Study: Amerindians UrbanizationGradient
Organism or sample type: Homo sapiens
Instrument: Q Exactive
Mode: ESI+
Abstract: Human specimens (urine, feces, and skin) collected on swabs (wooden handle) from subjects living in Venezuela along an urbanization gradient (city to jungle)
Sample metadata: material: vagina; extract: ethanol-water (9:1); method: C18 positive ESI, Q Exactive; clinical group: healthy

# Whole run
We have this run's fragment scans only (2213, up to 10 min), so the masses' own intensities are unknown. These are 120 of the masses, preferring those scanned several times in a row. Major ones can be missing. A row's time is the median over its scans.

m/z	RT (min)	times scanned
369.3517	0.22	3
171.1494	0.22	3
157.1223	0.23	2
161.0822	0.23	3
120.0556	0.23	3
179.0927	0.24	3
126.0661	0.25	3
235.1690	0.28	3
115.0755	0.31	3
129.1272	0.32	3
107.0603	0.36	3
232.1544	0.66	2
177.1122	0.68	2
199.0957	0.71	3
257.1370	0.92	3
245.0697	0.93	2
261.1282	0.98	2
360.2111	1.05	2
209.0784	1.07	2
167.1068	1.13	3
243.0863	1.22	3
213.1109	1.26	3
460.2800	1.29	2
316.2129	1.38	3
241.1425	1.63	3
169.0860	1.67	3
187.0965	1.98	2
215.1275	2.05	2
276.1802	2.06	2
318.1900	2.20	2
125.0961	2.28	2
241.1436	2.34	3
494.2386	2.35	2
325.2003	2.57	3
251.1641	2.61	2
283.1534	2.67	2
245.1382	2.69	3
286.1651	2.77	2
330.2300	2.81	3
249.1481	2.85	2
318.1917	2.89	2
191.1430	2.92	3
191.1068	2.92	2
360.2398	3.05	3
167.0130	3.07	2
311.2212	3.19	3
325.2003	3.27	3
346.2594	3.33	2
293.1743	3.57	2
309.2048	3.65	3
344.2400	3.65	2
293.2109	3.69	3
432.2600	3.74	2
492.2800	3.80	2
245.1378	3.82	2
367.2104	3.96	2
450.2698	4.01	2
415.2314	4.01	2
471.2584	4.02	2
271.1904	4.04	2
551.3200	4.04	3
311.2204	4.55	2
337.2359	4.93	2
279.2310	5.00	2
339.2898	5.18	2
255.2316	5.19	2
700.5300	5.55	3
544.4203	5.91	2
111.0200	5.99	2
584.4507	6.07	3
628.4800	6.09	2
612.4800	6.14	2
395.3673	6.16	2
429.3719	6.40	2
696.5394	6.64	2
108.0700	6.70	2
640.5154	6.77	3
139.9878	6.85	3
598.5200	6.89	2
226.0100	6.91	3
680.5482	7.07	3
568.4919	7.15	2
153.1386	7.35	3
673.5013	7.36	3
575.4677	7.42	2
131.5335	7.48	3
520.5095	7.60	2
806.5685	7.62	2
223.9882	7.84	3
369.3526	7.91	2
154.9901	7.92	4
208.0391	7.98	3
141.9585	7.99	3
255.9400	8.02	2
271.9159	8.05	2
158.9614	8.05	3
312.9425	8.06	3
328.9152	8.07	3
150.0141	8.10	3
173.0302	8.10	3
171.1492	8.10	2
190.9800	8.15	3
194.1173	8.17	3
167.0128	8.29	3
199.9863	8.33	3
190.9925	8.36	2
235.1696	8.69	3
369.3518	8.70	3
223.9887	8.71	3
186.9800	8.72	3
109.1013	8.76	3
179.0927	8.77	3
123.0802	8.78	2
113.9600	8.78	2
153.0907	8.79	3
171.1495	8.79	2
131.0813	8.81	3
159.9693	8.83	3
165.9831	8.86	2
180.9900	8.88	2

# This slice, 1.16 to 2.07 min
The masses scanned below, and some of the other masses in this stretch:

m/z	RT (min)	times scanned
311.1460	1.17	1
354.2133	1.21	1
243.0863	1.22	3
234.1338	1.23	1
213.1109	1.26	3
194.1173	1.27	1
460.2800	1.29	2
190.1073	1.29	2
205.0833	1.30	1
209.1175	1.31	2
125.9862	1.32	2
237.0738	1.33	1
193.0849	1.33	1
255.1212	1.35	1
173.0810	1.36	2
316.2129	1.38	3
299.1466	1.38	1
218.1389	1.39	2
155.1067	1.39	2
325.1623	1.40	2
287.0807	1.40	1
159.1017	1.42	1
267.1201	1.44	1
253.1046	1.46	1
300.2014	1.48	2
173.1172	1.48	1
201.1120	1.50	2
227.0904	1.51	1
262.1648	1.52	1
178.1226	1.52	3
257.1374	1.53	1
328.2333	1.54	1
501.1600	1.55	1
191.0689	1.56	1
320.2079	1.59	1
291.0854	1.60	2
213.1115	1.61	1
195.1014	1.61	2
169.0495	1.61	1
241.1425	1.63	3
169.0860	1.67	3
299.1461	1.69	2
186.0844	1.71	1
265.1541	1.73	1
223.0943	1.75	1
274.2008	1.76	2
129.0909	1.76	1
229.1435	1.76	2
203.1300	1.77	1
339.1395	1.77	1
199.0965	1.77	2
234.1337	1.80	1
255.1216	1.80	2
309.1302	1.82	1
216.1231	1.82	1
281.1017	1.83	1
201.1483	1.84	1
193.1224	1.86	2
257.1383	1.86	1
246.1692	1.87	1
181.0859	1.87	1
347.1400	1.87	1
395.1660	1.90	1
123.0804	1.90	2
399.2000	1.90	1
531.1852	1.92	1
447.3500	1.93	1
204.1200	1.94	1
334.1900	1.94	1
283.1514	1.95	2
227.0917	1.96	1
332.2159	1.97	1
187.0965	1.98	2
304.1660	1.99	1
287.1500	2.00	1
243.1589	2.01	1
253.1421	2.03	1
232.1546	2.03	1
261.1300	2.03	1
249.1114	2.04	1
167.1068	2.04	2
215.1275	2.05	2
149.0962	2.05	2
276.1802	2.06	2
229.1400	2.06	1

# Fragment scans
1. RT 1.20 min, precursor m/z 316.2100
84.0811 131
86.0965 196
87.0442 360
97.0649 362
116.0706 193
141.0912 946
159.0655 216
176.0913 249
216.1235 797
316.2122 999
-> Likely formula C16H29NO5 ([M+H]+, ion C16H30NO5+). Confidence 0.70.
Annotated peaks: m/z 316.2122 C16H30NO5+ precursor; m/z 216.1235 C10H18NO4+; m/z 176.0913 C7H14NO4+; m/z 159.0655 C7H11O4+; m/z 141.0912 C8H13O2+; m/z 116.0706 C5H10NO2+; m/z 97.0649 C6H9O+; m/z 87.0442 C4H7O2+; m/z 86.0965 C5H12N+; m/z 84.0811 C5H10N+
Possible structures for C16H29NO5 [M+H]+ (probability): COC(=O)CCC(=O)OCCN1C(C)(C)CC(O)CC1(C)C 0.20; C=C(CC(=O)OC)OOCCN1C(C)(C)CC(O)CC1(C)C 0.11; not listed 0.69

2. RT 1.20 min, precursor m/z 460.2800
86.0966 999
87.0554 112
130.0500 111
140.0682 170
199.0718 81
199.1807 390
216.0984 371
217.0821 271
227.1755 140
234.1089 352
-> Small ions: 130.0500 C5H8NO3+, 87.0554 C3H7N2O+, 86.0966 C5H12N+. Often a marker: 86.0966 (leucine or isoleucine immonium); isomers are possible. Candidate ion formulas, none certain: C25H38N3O5+ 0.18.

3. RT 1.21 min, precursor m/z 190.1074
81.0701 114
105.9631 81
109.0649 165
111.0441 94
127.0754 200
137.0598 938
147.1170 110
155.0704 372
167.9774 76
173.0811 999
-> Likely formula C8H12O4 ([M+NH4]+, ion C8H16NO4+). Confidence 0.95.
Annotated peaks: m/z 173.0811 C8H13O4+ loss of NH3; m/z 155.0704 C8H11O3+ loss of H2O + NH3; m/z 137.0598 C8H9O2+ loss of 2 H2O + NH3; m/z 127.0754 C7H11O2+ loss of CH5NO2; m/z 111.0441 C6H7O2+; m/z 109.0649 C7H9O+; m/z 81.0701 C6H9+

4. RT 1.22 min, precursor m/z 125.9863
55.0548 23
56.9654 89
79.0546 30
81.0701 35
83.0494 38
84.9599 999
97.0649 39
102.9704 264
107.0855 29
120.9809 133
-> Reads as calcium adduct ion (CaC3H4NO2+). Confidence 0.65.

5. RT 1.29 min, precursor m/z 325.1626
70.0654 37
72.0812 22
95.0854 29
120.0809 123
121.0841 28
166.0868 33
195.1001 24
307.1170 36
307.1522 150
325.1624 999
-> Losses from the precursor: H2O to 307.1522. Small ions: 120.0809 C8H10N+, 95.0854 C7H11+, 72.0812 C4H10N+, 70.0654 C4H8N+. Often a marker: 120.0809 (phenylalanine immonium), 70.0654 (proline immonium); isomers are possible.

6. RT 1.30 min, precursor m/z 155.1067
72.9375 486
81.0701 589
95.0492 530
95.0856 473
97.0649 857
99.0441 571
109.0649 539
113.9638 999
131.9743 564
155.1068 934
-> Likely formula C9H14O2 ([M+H]+, ion C9H15O2+). Confidence 0.90.
Annotated peaks: m/z 155.1068 C9H15O2+ precursor; m/z 109.0649 C7H9O+ loss of C2H6O; m/z 99.0441 C5H7O2+ loss of C4H8; m/z 97.0649 C6H9O+ loss of C3H6O; m/z 95.0856 C7H11+ loss of C2H4O2; m/z 95.0492 C6H7O+ loss of C3H8O; m/z 81.0701 C6H9+ loss of C3H6O2

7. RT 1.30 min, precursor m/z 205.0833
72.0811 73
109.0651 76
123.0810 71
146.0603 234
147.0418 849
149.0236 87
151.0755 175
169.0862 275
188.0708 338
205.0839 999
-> Best ion formula, uncertain: C10H14NaO3+. Confidence 0.77.
Annotated peaks: m/z 205.0839 C10H14NaO3+ precursor; m/z 169.0862 C9H13O3+ loss of CHNa; m/z 151.0755 C9H11O2+ loss of CH3NaO; m/z 147.0418 C7H8NaO2+ loss of C3H6O; m/z 109.0651 C7H9O+ loss of C3H5NaO2

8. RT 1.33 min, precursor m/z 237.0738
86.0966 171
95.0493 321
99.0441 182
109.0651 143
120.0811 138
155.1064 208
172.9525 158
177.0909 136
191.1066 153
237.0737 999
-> Small ions: 86.0966 C5H12N+. Often a marker: 86.0966 (leucine or isoleucine immonium); isomers are possible.

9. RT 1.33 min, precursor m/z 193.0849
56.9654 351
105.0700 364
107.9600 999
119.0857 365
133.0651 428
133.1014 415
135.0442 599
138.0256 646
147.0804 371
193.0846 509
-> The ion is C11H13O3+. This scan alone may not settle the call. Confidence 0.94.
Annotated peaks: m/z 193.0846 C11H13O3+ precursor; m/z 147.0804 C10H11O+ loss of CH2O2; m/z 135.0442 C8H7O2+ loss of C3H6O; m/z 133.0651 C9H9O+ loss of C2H4O2; m/z 119.0857 C9H11+ loss of C2H2O3; m/z 105.0700 C8H9+ loss of C3H4O3

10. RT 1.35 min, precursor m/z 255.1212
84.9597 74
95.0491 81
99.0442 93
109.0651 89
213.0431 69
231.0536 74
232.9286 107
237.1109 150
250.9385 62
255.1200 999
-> Likely formula C11H20O5 ([M+Na]+, ion C11H20NaO5+). This scan alone may not settle the call. Confidence 0.90.
Annotated peaks: m/z 255.1200 C11H20NaO5+ precursor; m/z 237.1109 C11H18NaO4+ loss of H2O; m/z 109.0651 C7H9O+; m/z 99.0442 C5H7O2+; m/z 95.0491 C6H7O+

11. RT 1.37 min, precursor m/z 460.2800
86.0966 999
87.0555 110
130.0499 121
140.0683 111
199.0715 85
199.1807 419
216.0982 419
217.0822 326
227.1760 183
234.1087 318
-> Best ion formula, uncertain: C20H38N5O7+. This scan alone may not settle the call. Confidence 0.72.
Annotated peaks: m/z 234.1087 C8H16N3O5+; m/z 227.1760 C12H23N2O2+; m/z 217.0822 C8H13N2O5+; m/z 216.0982 C8H14N3O4+; m/z 199.1807 C11H23N2O+; m/z 199.0715 C8H11N2O4+; m/z 140.0683 C5H8N4O+•; m/z 130.0499 C5H8NO3+; m/z 87.0555 C3H7N2O+; m/z 86.0966 C5H12N+

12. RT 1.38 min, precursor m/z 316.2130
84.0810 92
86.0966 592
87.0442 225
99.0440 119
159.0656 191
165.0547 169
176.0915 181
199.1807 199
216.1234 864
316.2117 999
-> Likely formula C16H29NO5 ([M+H]+, ion C16H30NO5+). This scan alone may not settle the call. Confidence 0.89.
Annotated peaks: m/z 316.2117 C16H30NO5+ precursor; m/z 216.1234 C10H18NO4+; m/z 176.0915 C7H14NO4+; m/z 165.0547 C9H9O3+; m/z 159.0656 C7H11O4+; m/z 99.0440 C5H7O2+; m/z 87.0442 C4H7O2+; m/z 86.0966 C5H12N+; m/z 84.0810 C5H10N+
Possible structures for C16H29NO5 [M+H]+ (probability): COC(=O)CCC(=O)OCCN1C(C)(C)CC(O)CC1(C)C 0.40; C=C(CC(=O)OC)OOCCN1C(C)(C)CC(O)CC1(C)C 0.05; COC(=O)CCC(=O)OCCN1C(C)(C)CCC(O)C1(C)C 0.03; not listed 0.52

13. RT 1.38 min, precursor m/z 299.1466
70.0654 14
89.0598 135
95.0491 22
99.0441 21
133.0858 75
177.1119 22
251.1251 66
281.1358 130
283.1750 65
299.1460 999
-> Losses from the precursor: H2O to 281.1358. Small ions: 89.0598 C4H9O2+, 70.0654 C4H8N+. Often a marker: 89.0598 (polyethylene glycol unit); isomers are possible.

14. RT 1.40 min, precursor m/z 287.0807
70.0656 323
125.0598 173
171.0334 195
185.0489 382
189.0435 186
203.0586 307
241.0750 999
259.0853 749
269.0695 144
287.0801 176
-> Likely metal adduct ion. Confidence 0.51.

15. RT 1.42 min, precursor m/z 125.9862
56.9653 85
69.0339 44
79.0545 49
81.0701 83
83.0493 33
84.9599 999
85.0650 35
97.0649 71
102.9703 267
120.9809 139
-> Reads as calcium adduct ion (CaC3H4NO2+). Confidence 0.65.

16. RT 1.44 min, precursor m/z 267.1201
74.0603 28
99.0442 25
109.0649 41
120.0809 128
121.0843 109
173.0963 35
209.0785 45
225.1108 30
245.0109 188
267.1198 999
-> Losses from the precursor: C2H2O to 225.1108. Small ions: 120.0809 C8H10N+, 74.0603 C3H8NO+. Often a marker: 120.0809 (phenylalanine immonium); isomers are possible.

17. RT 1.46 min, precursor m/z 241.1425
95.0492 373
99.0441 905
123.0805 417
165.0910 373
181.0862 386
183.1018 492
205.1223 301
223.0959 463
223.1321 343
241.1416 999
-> Losses from the precursor: H2O to 223.1321, 2 H2O to 205.1223.

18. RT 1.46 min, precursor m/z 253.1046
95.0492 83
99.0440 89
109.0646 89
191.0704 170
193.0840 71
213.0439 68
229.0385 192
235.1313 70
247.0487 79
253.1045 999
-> Losses from the precursor: C2H4O2 to 193.0840.

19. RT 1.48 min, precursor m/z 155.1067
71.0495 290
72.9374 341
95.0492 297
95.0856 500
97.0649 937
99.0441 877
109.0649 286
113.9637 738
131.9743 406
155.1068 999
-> Likely formula C9H14O2 ([M+H]+, ion C9H15O2+). Confidence 0.85.
Annotated peaks: m/z 155.1068 C9H15O2+ precursor; m/z 109.0649 C7H9O+ loss of C2H6O; m/z 99.0441 C5H7O2+ loss of C4H8; m/z 97.0649 C6H9O+ loss of C3H6O; m/z 95.0856 C7H11+ loss of C2H4O2; m/z 95.0492 C6H7O+ loss of C3H8O; m/z 71.0495 C4H7O+ loss of C5H8O

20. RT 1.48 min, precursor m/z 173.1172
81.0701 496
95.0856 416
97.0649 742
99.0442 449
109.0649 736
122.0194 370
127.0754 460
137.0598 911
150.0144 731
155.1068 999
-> Likely formula C9H16O3 ([M+H]+, ion C9H17O3+). Confidence 0.85.
Annotated peaks: m/z 155.1068 C9H15O2+ loss of H2O; m/z 127.0754 C7H11O2+ loss of C2H6O; m/z 109.0649 C7H9O+; m/z 99.0442 C5H7O2+ loss of C4H10O; m/z 97.0649 C6H9O+ loss of C3H8O2; m/z 95.0856 C7H11+ loss of C2H6O3; m/z 81.0701 C6H9+ loss of C3H8O3

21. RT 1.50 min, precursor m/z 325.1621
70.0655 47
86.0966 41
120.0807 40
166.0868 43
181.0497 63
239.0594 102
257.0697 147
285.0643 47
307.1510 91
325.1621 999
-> Losses from the precursor: H2O to 307.1510. Small ions: 120.0807 C8H10N+, 86.0966 C5H12N+, 70.0655 C4H8N+. Often a marker: 120.0807 (phenylalanine immonium), 86.0966 (leucine or isoleucine immonium), 70.0655 (proline immonium); isomers are possible.

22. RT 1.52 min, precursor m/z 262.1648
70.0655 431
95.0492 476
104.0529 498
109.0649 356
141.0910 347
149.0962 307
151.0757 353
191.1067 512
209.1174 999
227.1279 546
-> Best ion formula, uncertain: C12H24NO5+. Confidence 0.86.
Annotated peaks: m/z 227.1279 C12H19O4+ loss of H2O + NH3; m/z 209.1174 C12H17O3+ loss of 2 H2O + NH3; m/z 191.1067 C12H15O2+; m/z 151.0757 C9H11O2+; m/z 141.0910 C8H13O2+; m/z 109.0649 C7H9O+; m/z 95.0492 C6H7O+; m/z 70.0655 C4H8N+

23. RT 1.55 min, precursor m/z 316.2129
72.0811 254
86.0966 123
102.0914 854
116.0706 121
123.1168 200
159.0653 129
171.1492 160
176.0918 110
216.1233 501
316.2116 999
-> Likely formula C16H29NO5 ([M+H]+, ion C16H30NO5+). Confidence 0.75.
Annotated peaks: m/z 316.2116 C16H30NO5+ precursor; m/z 216.1233 C10H18NO4+; m/z 176.0918 C7H14NO4+; m/z 159.0653 C7H11O4+; m/z 123.1168 C9H15+; m/z 116.0706 C5H10NO2+; m/z 102.0914 C5H12NO+; m/z 86.0966 C5H12N+; m/z 72.0811 C4H10N+
Possible structures for C16H29NO5 [M+H]+ (probability): COC(=O)CCC(=O)OCCN1C(C)(C)CC(O)CC1(C)C 0.38; C=C(CC(=O)OC)OOCCN1C(C)(C)CC(O)CC1(C)C 0.17; not listed 0.45

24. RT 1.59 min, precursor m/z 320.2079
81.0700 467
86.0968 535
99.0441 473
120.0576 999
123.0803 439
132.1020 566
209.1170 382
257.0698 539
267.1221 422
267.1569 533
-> Best ion formula, uncertain: C15H30NO6+. This scan alone may not settle the call. Confidence 0.67.
Annotated peaks: m/z 209.1170 C12H17O3+; m/z 120.0576 C8H8O+•; m/z 99.0441 C5H7O2+; m/z 81.0700 C6H9+

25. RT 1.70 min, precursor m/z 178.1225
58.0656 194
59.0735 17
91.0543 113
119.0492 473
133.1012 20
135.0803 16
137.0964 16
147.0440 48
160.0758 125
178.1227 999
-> Likely formula C11H16NO ([M]+, ion C11H16NO+). Confidence 0.77.
Annotated peaks: m/z 178.1227 C11H16NO+ precursor; m/z 119.0492 C8H7O+ loss of C3H9N; m/z 91.0543 C7H7+ loss of C4H9NO; m/z 58.0656 C3H8N+
Possible structures for C11H16NO [M]+ (probability): (2-formylphenyl)methyl-trimethylazanium, C[N+](C)(C)Cc1ccccc1C=O 0.19; (3-formylphenyl)methyl-trimethylazanium, C[N+](C)(C)Cc1cccc(C=O)c1 0.05; trimethyl(phenacyl)azanium, C[N+](C)(C)CC(=O)c1ccccc1 0.03; not listed 0.73

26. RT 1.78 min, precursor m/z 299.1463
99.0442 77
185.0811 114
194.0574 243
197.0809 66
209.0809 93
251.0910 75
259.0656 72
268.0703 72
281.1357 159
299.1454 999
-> Best ion formula, uncertain: C13H24NaO6+. This scan alone may not settle the call.

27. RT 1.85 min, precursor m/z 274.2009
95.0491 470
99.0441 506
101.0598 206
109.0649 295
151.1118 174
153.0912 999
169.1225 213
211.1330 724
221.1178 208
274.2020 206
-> The ion is C14H28NO4+. This scan alone may not settle the call. Confidence 0.93.
Annotated peaks: m/z 274.2020 C14H28NO4+ precursor; m/z 211.1330 C12H19O3+; m/z 169.1225 C10H17O2+; m/z 109.0649 C7H9O+; m/z 101.0598 C5H9O2+; m/z 99.0441 C5H7O2+; m/z 95.0491 C6H7O+

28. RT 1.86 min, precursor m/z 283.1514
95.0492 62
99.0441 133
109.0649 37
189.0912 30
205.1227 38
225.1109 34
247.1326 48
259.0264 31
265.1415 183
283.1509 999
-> Losses from the precursor: H2O to 265.1415. Candidate ion formulas, none certain: C13H24NaO5+ 0.34.

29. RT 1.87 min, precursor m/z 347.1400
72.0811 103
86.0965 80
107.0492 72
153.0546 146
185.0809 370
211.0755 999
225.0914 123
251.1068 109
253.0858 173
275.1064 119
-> Small ions: 86.0965 C5H12N+, 72.0811 C4H10N+.

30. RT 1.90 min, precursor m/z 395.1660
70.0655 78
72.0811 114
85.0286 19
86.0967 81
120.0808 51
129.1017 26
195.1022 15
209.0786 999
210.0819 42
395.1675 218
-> Small ions: 120.0808 C8H10N+, 86.0967 C5H12N+, 72.0811 C4H10N+, 70.0655 C4H8N+.

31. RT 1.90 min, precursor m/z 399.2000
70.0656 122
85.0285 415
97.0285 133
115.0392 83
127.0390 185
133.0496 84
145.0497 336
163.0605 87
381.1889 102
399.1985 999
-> Losses from the precursor: H2O to 381.1889. Small ions: 115.0392 C5H7O3+, 85.0285 C4H5O2+, 70.0656 C4H8N+. Often a marker: 70.0656 (proline immonium); isomers are possible.

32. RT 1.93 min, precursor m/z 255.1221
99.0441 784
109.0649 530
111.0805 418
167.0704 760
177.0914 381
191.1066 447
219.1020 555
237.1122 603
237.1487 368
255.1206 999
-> Best ion formula, uncertain: C11H20NaO5+. This scan alone may not settle the call. Confidence 0.57.
Annotated peaks: m/z 255.1206 C11H20NaO5+ precursor; m/z 177.0914 C11H13O2+; m/z 167.0704 C9H11O3+; m/z 111.0805 C7H11O+; m/z 109.0649 C7H9O+; m/z 99.0441 C5H7O2+

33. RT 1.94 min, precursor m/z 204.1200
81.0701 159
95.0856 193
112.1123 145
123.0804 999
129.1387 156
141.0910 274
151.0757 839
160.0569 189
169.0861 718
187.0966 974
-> No annotation.

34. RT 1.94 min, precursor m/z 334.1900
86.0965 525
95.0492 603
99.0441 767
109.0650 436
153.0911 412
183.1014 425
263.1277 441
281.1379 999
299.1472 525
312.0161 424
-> Small ions: 86.0965 C5H12N+. Often a marker: 86.0965 (leucine or isoleucine immonium); isomers are possible.

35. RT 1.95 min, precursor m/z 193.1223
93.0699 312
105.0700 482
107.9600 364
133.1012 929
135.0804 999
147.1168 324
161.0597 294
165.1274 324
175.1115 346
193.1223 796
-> Losses from the precursor: H2O to 175.1115, CO to 165.1274, CH2O2 to 147.1168. Small ions: 147.1168 C11H15+, 105.0700 C8H9+, 93.0699 C7H9+.

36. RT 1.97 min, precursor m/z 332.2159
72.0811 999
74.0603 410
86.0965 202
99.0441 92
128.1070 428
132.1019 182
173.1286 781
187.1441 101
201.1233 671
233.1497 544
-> Likely formula C15H29N3O5 ([M+H]+, ion C15H30N3O5+). This scan alone may not settle the call. Confidence 0.86.
Annotated peaks: m/z 233.1497 C10H21N2O4+ loss of C5H9NO; m/z 201.1233 C9H17N2O3+; m/z 187.1441 C9H19N2O2+; m/z 173.1286 C8H17N2O2+; m/z 132.1019 C6H14NO2+; m/z 128.1070 C7H14NO+; m/z 99.0441 C5H7O2+; m/z 86.0965 C5H12N+; m/z 74.0603 C3H8NO+; m/z 72.0811 C4H10N+
Possible structures for C15H29N3O5 [M+H]+ (probability): Leu-Thr-Val, CC(C)CC(N)C(=O)NC(C(=O)NC(C(=O)O)C(C)C)C(C)O 0.05; Val-Thr-Leu, CC(C)CC(NC(=O)C(NC(=O)C(N)C(C)C)C(C)O)C(=O)O 0.05; not listed 0.90

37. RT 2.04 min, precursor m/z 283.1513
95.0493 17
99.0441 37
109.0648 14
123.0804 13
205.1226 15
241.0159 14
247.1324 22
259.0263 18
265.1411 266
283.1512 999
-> Best ion formula, uncertain: C13H24NaO5+. This scan alone may not settle the call. Confidence 0.76.
Annotated peaks: m/z 283.1512 C13H24NaO5+ precursor; m/z 265.1411 C13H22NaO4+ loss of H2O; m/z 205.1226 C13H17O2+; m/z 109.0648 C7H9O+; m/z 99.0441 C5H7O2+; m/z 95.0493 C6H7O+

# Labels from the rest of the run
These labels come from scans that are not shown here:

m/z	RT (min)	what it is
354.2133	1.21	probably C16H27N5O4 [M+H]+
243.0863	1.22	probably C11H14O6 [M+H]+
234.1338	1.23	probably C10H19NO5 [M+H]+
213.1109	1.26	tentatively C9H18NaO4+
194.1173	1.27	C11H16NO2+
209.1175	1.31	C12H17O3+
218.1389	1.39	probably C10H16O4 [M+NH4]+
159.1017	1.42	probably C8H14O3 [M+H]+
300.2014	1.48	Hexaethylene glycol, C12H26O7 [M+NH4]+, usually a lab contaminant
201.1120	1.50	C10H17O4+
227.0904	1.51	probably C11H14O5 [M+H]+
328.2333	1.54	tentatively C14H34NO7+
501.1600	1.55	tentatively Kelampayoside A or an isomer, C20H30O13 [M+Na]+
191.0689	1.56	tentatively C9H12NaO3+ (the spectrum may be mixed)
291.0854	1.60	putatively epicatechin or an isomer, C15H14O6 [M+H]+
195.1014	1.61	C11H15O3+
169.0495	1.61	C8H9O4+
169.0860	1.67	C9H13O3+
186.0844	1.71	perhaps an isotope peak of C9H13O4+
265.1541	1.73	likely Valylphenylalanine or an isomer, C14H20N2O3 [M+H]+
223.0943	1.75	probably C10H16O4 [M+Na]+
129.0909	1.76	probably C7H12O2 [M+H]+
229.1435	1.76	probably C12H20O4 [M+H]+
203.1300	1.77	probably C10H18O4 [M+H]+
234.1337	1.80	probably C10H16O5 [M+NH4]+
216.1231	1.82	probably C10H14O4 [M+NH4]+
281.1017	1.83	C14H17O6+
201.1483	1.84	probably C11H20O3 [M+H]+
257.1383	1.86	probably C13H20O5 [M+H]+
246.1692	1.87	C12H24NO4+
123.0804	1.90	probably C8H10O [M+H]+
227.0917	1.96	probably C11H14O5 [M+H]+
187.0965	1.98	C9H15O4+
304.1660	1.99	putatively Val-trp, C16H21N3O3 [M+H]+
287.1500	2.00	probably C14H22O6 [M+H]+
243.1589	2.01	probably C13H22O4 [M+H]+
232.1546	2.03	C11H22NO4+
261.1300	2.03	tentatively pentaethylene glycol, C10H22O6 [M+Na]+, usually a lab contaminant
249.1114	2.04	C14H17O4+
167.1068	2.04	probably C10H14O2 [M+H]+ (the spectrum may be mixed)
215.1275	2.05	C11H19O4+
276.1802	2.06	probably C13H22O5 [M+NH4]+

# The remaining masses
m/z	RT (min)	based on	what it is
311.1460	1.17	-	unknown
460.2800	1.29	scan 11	tentatively C20H38N5O7+
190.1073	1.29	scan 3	probably C8H12O4 [M+NH4]+
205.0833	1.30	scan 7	tentatively C10H14NaO3+
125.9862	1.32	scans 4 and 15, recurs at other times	probably a calcium adduct ion (perhaps background, or a peak's tail)
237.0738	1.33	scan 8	unknown
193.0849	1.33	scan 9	probably C11H13O3+
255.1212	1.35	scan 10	probably C11H20O5 [M+Na]+
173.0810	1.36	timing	probably [M+H]+ of the molecule that gives 190.1073 (C8H12O4)
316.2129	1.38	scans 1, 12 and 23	probably C16H29NO5 [M+H]+
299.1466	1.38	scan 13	unknown
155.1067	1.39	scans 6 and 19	probably C9H14O2 [M+H]+
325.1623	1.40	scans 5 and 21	unknown
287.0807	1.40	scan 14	probably a metal adduct ion
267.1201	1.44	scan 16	unknown
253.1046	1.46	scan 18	unknown
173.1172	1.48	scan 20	probably C9H16O3 [M+H]+
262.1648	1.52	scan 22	tentatively C12H24NO5+
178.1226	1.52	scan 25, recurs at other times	probably C11H16NO [M]+ (perhaps background, or a peak's tail)
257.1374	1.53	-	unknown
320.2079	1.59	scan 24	tentatively C15H30NO6+
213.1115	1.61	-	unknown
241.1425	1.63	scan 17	unknown
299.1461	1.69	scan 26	tentatively C13H24NaO6+
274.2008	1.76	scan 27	probably C14H28NO4+
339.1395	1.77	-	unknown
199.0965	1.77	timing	probably [M+H-H2O]+ of the molecule that gives 234.1337 (C10H16O5)
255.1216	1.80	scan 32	tentatively C11H20NaO5+
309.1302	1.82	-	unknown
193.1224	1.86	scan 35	unknown
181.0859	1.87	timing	probably [M+H-2H2O]+ of the molecule that gives 234.1337 (C10H16O5)
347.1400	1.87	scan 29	unknown
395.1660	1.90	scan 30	unknown
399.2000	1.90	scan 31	unknown
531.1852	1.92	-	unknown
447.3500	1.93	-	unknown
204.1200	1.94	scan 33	unknown
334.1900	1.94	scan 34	unknown
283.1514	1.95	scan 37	tentatively C13H24NaO5+
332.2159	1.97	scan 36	probably C15H29N3O5 [M+H]+
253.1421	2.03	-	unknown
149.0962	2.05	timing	probably [M+H-H2O]+ of the molecule that gives 167.1068 (C10H14O2)
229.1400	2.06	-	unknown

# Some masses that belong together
- At 1.29 min, 2 masses probably come from one molecule, C8H12O4: 190.1073 [M+NH4]+ and 173.0810 [M+H]+.
- At 1.80 min, 3 masses probably come from one molecule, C10H16O5: 234.1337 [M+NH4]+, 199.0965 [M+H-H2O]+ and 181.0859 [M+H-2H2O]+.
- At 2.04 min, 2 masses probably come from one molecule, C10H14O2: 167.1068 [M+H]+ and 149.0962 [M+H-H2O]+.